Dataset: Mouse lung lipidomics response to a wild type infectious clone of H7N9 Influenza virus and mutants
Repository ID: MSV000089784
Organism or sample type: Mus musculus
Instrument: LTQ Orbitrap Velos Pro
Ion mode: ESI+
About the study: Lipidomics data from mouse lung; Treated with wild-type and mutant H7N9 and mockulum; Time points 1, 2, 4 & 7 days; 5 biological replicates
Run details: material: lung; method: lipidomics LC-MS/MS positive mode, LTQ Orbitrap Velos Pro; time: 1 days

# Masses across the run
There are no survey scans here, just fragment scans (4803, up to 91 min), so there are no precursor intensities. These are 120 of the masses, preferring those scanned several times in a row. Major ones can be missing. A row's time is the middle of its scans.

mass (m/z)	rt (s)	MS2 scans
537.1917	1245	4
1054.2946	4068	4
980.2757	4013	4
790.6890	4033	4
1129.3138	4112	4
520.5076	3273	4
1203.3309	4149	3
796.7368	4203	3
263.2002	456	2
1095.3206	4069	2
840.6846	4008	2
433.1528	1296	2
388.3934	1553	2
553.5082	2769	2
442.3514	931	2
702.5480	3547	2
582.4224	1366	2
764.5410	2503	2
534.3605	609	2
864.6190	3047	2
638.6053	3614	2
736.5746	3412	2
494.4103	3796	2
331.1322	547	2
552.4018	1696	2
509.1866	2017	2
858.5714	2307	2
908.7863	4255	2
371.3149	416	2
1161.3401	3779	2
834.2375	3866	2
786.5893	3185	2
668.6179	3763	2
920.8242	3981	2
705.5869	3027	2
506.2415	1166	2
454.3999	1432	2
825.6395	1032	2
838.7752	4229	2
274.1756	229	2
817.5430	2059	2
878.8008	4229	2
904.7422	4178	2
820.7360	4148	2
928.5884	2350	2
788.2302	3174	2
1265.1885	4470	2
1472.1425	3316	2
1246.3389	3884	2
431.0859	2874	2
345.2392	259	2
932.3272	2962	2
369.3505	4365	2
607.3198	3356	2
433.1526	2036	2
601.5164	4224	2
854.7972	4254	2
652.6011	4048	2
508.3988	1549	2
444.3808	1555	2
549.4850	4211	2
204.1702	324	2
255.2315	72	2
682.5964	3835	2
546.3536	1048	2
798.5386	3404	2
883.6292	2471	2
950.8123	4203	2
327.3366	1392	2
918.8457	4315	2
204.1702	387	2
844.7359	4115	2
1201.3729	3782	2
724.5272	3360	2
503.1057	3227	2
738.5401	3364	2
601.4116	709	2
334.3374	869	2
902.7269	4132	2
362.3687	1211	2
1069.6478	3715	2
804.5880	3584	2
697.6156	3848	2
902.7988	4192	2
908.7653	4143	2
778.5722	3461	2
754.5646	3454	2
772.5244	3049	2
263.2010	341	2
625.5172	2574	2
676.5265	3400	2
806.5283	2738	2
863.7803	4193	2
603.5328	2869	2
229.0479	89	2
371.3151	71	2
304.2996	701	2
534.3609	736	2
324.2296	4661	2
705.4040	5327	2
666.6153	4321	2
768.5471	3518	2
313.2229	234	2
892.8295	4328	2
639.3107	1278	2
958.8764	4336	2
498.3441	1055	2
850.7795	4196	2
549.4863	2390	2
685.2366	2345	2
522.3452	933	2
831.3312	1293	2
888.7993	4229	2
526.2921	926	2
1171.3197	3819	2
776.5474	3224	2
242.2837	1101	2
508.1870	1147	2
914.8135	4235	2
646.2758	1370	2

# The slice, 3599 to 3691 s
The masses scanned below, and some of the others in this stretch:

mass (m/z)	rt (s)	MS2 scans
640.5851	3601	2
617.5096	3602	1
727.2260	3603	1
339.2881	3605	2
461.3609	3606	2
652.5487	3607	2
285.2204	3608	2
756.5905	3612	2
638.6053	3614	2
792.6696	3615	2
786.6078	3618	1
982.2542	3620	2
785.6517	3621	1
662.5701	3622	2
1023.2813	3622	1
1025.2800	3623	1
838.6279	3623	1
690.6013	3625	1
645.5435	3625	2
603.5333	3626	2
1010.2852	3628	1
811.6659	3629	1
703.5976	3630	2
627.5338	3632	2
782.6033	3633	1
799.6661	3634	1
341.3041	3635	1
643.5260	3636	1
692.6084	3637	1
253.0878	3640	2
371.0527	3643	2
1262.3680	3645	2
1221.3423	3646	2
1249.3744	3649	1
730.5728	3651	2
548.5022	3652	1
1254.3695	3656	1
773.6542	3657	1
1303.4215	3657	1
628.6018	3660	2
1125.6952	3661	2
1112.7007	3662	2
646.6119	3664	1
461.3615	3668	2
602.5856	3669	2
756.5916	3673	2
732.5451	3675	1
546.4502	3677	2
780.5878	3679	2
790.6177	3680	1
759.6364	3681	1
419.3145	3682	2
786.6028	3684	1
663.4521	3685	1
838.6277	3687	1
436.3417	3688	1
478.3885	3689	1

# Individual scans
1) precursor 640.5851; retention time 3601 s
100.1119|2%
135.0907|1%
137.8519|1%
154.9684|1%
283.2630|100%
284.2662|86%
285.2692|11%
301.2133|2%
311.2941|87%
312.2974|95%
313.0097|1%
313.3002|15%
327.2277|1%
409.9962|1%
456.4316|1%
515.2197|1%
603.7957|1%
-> Ion formula probably C39H78NO5+.

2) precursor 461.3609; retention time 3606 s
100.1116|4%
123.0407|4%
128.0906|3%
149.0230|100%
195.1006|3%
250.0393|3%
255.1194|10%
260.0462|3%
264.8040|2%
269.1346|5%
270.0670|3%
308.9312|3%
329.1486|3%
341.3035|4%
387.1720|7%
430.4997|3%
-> Likely formula C29H48O4 ([M+H]+, ion C29H49O4+). This scan alone may not settle the call.
Peak assignments: 149.0230 C8H5O3+
Candidates for C29H48O4 [M+H]+, with the chance of each: 13% 1-O-decyl 2-O-undecyl benzene-1,2-dicarboxylate, CCCCCCCCCCCOC(=O)c1ccccc1C(=O)OCCCCCCCCCC | 8% 2-henicosoxycarbonylbenzoic acid, CCCCCCCCCCCCCCCCCCCCCOC(=O)c1ccccc1C(=O)O | 79% something else

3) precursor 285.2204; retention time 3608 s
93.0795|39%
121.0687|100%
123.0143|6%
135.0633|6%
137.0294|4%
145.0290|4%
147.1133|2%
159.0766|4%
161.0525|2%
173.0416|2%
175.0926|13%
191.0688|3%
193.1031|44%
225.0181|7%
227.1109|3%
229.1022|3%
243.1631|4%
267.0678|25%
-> The ion is C20H29O+. This scan alone may not settle the call. Much of the strong signal is not assigned to this ion.

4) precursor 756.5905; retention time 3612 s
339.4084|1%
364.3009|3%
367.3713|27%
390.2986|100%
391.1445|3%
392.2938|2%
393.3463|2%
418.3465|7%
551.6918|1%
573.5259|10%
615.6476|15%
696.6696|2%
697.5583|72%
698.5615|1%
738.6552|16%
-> The ion is C43H83NO7P+. This scan alone may not settle the call.

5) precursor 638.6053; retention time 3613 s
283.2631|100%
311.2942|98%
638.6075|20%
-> The ion is C40H80NO4+.
Peak assignments: 283.2631 C18H35O2+ | 311.2942 C20H39O2+ | 638.6075 precursor

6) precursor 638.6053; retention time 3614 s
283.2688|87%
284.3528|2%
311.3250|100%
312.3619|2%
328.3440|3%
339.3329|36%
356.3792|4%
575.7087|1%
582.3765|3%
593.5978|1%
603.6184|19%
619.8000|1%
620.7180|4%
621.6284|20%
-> The ion is C40H80NO4+. This scan alone may not settle the call. Much of the strong signal is not assigned to this ion.

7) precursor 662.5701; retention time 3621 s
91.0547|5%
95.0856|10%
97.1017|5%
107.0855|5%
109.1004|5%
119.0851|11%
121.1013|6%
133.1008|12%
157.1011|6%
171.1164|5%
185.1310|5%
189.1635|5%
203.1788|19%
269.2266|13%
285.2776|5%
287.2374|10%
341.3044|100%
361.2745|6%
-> C41H72O5, [M+NH4]+: DG 18:0_20:4 or an isomer (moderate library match). Double-bond positions are not determined.
Peak assignments: 91.0547 C7H7+ | 95.0856 C7H11+ | 97.1017 C7H13+ | 109.1004 C8H13+ | 119.0851 C9H11+ | 121.1013 C9H13+ | 133.1008 C10H13+ | 157.1011 C12H13+ | 171.1164 C13H15+ | 189.1635 C14H21+ | 203.1788 C15H23+ | 269.2266 C20H29+ | 285.2776 C18H37O2+ | 287.2374 C20H31O+ | 341.3044 C21H41O3+ | 361.2745 C23H37O3+

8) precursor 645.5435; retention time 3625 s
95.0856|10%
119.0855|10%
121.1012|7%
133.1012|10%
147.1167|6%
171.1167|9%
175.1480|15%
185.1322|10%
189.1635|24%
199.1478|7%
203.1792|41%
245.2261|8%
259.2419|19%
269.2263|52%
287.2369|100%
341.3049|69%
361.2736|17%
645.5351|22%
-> Appears at about the same time as scan 7, and the two masses fit one molecule, C41H72O5, as [M+NH4]+ there and [M+H]+ here. So this ion is probably C41H73O5+.
Peak assignments: 95.0856 C7H11+ | 119.0855 C9H11+ | 121.1012 C9H13+ | 133.1012 C10H13+ | 147.1167 C11H15+ | 171.1167 C13H15+ | 175.1480 C13H19+ | 185.1322 C14H17+ | 189.1635 C14H21+ | 199.1478 C15H19+ | 203.1792 C15H23+ | 245.2261 C18H29+ | 259.2419 C19H31+ | 269.2263 C20H29+ | 287.2369 C20H31O+ | 341.3049 C21H41O3+ | 361.2736 C23H37O3+

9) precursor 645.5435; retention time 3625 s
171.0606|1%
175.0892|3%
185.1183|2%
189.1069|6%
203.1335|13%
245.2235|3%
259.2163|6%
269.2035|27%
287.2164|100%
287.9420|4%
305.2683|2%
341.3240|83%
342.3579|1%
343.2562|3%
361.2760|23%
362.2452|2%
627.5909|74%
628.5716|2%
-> Appears at about the same time as scan 7, and the two masses fit one molecule, C41H72O5, as [M+NH4]+ there and [M+H]+ here. The ion is then C41H73O5+.

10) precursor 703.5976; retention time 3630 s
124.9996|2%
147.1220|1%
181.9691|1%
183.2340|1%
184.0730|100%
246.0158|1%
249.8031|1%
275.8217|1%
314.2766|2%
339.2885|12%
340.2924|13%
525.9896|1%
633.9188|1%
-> Tentative formulas, best first: C41H84O6P+, score 0.63. Top candidate: [M+H]+ of C41H83O6P. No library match.

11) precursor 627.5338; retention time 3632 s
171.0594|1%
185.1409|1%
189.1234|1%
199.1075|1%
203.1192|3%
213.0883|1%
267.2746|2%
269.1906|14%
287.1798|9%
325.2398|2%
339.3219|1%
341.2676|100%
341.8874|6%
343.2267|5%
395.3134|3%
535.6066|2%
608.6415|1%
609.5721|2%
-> Ion formula probably C41H71O4+. This scan alone may not settle the call.
Peak assignments: 269.1906 C19H25O+ | 287.1798 C22H23+ | 341.2676 C20H37O4+ | 343.2267 C22H31O3+

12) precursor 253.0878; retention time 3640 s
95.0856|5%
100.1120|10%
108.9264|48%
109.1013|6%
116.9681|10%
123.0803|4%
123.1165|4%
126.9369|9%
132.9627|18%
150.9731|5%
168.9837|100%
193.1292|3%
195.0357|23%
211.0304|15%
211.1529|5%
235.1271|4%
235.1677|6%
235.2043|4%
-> By mass alone: 109.1013 C8H13+, 95.0856 C7H11+. No formula scored well. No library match.

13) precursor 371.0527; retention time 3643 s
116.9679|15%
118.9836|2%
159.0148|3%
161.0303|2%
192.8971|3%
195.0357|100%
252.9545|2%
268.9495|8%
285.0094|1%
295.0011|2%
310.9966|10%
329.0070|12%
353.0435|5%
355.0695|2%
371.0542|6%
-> Likely metal adduct ion.

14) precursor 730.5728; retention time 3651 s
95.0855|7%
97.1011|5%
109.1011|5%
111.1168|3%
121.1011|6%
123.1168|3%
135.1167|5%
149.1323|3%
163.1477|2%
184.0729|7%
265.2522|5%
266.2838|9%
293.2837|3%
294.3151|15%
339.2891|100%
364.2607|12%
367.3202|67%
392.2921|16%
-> The ion is C41H81NO7P+.
Peak assignments: 95.0855 C7H11+ | 97.1011 C7H13+ | 109.1011 C8H13+ | 121.1011 C9H13+ | 135.1167 C10H15+ | 184.0729 C5H15NO4P+ | 265.2522 C18H33O+ | 266.2838 C18H36N+ | 294.3151 C20H40N+ | 339.2891 C21H39O3+ | 364.2607 C18H39NO4P+ | 367.3202 C23H43O3+ | 392.2921 C20H43NO4P+

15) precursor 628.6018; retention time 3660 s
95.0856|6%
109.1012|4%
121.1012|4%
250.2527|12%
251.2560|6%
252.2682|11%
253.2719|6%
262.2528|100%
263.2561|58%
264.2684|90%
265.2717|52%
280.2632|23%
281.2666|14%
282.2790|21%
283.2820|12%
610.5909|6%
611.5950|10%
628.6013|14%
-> ceramide; Cer 42:3;O2; C42H79NO3; [M+H-H2O]+. Only the total of carbons and double bonds is known.
Peak assignments: 95.0856 C7H11+ | 109.1012 C8H13+ | 250.2527 C17H32N+ | 252.2682 C17H34N+ | 262.2528 C18H32N+ | 264.2684 C18H34N+ | 280.2632 C18H34NO+ | 282.2790 C18H36NO+ | 610.5909 C42H76NO+ loss of H2O | 628.6013 precursor

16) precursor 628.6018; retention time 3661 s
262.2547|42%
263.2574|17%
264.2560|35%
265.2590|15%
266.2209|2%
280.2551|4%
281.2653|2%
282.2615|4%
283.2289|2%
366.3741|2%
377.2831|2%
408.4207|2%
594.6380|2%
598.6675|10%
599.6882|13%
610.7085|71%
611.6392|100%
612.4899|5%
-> Likely inorganic or metal-containing ion.

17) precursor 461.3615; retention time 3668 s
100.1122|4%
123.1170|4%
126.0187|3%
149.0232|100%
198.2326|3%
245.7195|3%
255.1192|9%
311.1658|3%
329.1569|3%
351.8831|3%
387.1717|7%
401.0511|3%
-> Likely formula C29H48O4 ([M+H]+, ion C29H49O4+).
Peak assignments: 149.0232 C8H5O3+
Candidates for C29H48O4 [M+H]+, with the chance of each: 16% 1-O-decyl 2-O-undecyl benzene-1,2-dicarboxylate, CCCCCCCCCCCOC(=O)c1ccccc1C(=O)OCCCCCCCCCC | 10% 2-henicosoxycarbonylbenzoic acid, CCCCCCCCCCCCCCCCCCCCCOC(=O)c1ccccc1C(=O)O | 3% 2-O-heptan-2-yl 1-O-tetradecyl benzene-1,2-dicarboxylate, CCCCCCCCCCCCCCOC(=O)c1ccccc1C(=O)OC(C)CCCCC | 71% something else

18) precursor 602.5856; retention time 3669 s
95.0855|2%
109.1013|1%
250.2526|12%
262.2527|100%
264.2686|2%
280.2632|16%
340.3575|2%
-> The ion is C40H76NO2+.
Peak assignments: 250.2526 C17H32N+ | 262.2527 C18H32N+ | 280.2632 C18H34NO+

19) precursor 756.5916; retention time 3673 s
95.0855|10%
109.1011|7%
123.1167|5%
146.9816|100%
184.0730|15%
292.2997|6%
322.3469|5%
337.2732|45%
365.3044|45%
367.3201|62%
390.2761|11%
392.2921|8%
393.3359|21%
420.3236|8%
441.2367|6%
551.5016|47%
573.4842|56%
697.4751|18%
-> Ion formula probably C43H83NO7P+.
Peak assignments: 95.0855 C7H11+ | 109.1011 C8H13+ | 123.1167 C9H15+ | 184.0730 C5H15NO4P+ | 292.2997 C20H38N+ | 322.3469 C22H44N+ | 337.2732 C21H37O3+ | 365.3044 C23H41O3+ | 367.3201 C23H43O3+ | 390.2761 C20H41NO4P+ | 392.2921 C20H43NO4P+ | 393.3359 C25H45O3+ | 420.3236 C22H47NO4P+ | 551.5016 C35H67O4+

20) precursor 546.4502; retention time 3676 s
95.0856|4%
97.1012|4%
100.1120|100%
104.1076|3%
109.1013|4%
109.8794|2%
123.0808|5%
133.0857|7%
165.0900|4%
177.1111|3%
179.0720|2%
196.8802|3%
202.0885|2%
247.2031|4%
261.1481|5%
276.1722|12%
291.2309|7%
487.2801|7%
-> Ion formula probably C34H60NO4+. This scan alone may not settle the call.
Peak assignments: 95.0856 C7H11+ | 100.1120 C6H14N+ | 123.0808 C8H11O+ | 261.1481 C16H21O3+ | 276.1722 C17H24O3+• | 291.2309 C19H31O2+

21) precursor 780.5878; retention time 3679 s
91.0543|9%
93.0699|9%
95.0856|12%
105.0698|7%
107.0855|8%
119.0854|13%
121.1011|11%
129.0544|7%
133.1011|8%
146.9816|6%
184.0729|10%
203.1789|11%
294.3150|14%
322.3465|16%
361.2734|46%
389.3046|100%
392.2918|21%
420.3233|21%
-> The ion is C45H83NO7P+.
Peak assignments: 91.0543 C7H7+ | 93.0699 C7H9+ | 95.0856 C7H11+ | 105.0698 C8H9+ | 107.0855 C8H11+ | 119.0854 C9H11+ | 121.1011 C9H13+ | 129.0544 C6H9O3+ | 133.1011 C10H13+ | 184.0729 C5H15NO4P+ | 203.1789 C15H23+ | 294.3150 C20H40N+ | 322.3465 C22H44N+ | 361.2734 C23H37O3+ | 389.3046 C25H41O3+ | 392.2918 C20H43NO4P+ | 420.3233 C22H47NO4P+

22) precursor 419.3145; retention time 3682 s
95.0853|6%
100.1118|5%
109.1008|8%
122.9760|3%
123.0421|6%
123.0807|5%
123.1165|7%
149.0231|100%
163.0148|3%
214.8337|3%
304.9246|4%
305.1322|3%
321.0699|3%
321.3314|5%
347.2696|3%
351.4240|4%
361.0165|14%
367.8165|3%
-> Likely formula C26H42O4 ([M+H]+, ion C26H43O4+).
Peak assignments: 95.0853 C7H11+ | 109.1008 C8H13+ | 123.0807 C8H11O+ | 123.1165 C9H15+ | 149.0231 C8H5O3+

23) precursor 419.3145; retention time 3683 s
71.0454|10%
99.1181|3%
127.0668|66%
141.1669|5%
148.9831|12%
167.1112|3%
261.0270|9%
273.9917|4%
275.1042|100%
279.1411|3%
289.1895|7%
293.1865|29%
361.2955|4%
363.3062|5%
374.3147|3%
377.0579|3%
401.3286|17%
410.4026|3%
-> The ion is C26H43O4+. This scan alone may not settle the call. Much of the strong signal is not assigned to this ion.

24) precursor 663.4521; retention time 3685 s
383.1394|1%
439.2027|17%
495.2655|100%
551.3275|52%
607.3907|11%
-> Level 2: Tris(2,4-di-tert-butylphenyl)phosphate | C42H63O4P | [M+H]+ | CC(C)(C)c1ccc(OP(=O)(Oc2ccc(C(C)(C)C)cc2C(C)(C)C)Oc2ccc(C(C)(C)C)cc2C(C)(C)C)c(C(C)(C)C)c1 No standard was run, so an isomer is possible.
Peak assignments: 383.1394 C22H24O4P+ | 439.2027 C26H32O4P+ | 495.2655 C30H40O4P+ | 551.3275 C34H48O4P+ | 607.3907 C38H56O4P+ loss of C4H8

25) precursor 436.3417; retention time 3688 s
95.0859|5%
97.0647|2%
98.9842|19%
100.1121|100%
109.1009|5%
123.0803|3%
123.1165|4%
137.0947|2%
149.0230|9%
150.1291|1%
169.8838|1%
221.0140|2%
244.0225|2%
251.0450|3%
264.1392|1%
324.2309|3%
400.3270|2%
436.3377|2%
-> Tentative formulas, best first: C26H46NO4+, score 0.73. Top candidate: [M+H]+ of C26H45NO4. Assuming C26H46NO4+: assigned product ions: 149.0230 C8H5O3+, 109.1009 C8H13+, 100.1121 C6H14N+, 95.0859 C7H11+. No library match.

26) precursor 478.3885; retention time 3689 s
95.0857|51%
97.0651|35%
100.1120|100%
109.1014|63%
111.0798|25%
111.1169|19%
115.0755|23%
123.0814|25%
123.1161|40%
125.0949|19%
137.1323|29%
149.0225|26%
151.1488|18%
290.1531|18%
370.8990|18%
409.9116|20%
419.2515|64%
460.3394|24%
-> Ion formula probably C29H52NO4+.
Peak assignments: 95.0857 C7H11+ | 97.0651 C6H9O+ | 109.1014 C8H13+ | 111.0798 C7H11O+ | 111.1169 C8H15+ | 115.0755 C6H11O2+ | 123.1161 C9H15+ | 137.1323 C10H17+ | 149.0225 C8H5O3+ | 151.1488 C11H19+

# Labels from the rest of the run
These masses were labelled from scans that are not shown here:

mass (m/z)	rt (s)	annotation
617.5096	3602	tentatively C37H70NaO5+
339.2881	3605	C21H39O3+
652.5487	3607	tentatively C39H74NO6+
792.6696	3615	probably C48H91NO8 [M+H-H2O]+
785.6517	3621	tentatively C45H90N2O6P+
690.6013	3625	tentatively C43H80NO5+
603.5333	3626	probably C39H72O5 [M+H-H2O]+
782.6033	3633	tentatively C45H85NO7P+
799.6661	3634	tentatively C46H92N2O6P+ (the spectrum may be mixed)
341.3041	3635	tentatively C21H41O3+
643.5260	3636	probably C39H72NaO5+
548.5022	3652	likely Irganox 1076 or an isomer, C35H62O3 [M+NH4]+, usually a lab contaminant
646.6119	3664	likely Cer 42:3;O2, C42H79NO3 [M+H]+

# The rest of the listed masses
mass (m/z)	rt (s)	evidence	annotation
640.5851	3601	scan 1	tentatively C39H78NO5+
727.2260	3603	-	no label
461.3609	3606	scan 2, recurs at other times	probably C29H48O4 [M+H]+ (perhaps background, or a peak's tail)
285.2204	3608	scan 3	probably C20H29O+ (the spectrum may be mixed)
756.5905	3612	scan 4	probably C43H83NO7P+
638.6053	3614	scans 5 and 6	C40H80NO4+
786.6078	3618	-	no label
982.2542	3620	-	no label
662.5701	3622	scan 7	tentatively DG 18:0_20:4 or an isomer, C41H72O5 [M+NH4]+
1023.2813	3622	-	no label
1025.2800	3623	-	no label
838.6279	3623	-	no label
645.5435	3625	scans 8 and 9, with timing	probably [M+H]+ of the molecule that gives 662.5701 (tentatively DG 18:0_20:4 or an isomer)
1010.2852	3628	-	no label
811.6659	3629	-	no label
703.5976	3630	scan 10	no label
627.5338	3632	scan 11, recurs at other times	tentatively C41H71O4+ (perhaps background, or a peak's tail)
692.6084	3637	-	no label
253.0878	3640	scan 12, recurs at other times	no label (perhaps background, or a peak's tail)
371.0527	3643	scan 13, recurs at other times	probably a metal adduct ion (perhaps background, or a peak's tail)
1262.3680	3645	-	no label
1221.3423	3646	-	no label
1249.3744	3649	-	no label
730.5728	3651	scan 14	C41H81NO7P+
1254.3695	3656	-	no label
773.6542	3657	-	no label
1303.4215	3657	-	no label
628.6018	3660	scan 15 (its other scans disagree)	Cer 42:3;O2, C42H79NO3 [M+H-H2O]+
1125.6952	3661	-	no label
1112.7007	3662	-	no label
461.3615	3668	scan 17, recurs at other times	probably C29H48O4 [M+H]+ (perhaps background, or a peak's tail)
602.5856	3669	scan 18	C40H76NO2+
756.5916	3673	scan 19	tentatively C43H83NO7P+
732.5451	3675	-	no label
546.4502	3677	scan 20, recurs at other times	tentatively C34H60NO4+ (perhaps background, or a peak's tail)
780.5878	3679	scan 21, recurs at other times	C45H83NO7P+ (perhaps background, or a peak's tail)
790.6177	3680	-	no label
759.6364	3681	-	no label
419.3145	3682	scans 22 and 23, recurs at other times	probably C26H42O4 [M+H]+ (perhaps background, or a peak's tail)
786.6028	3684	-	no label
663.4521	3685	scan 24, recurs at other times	putatively Tris(2,4-di-tert-butylphenyl)phosphate, C42H63O4P [M+H]+, usually a lab contaminant (perhaps background, or a peak's tail)
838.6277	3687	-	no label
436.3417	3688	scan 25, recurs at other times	no label (perhaps background, or a peak's tail)
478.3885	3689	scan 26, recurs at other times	tentatively C29H52NO4+ (perhaps background, or a peak's tail)

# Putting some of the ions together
- At 3622 s, 2 masses probably come from one molecule, tentatively DG 18:0_20:4 or an isomer (C41H72O5): 662.5701 [M+NH4]+ and 645.5435 [M+H]+.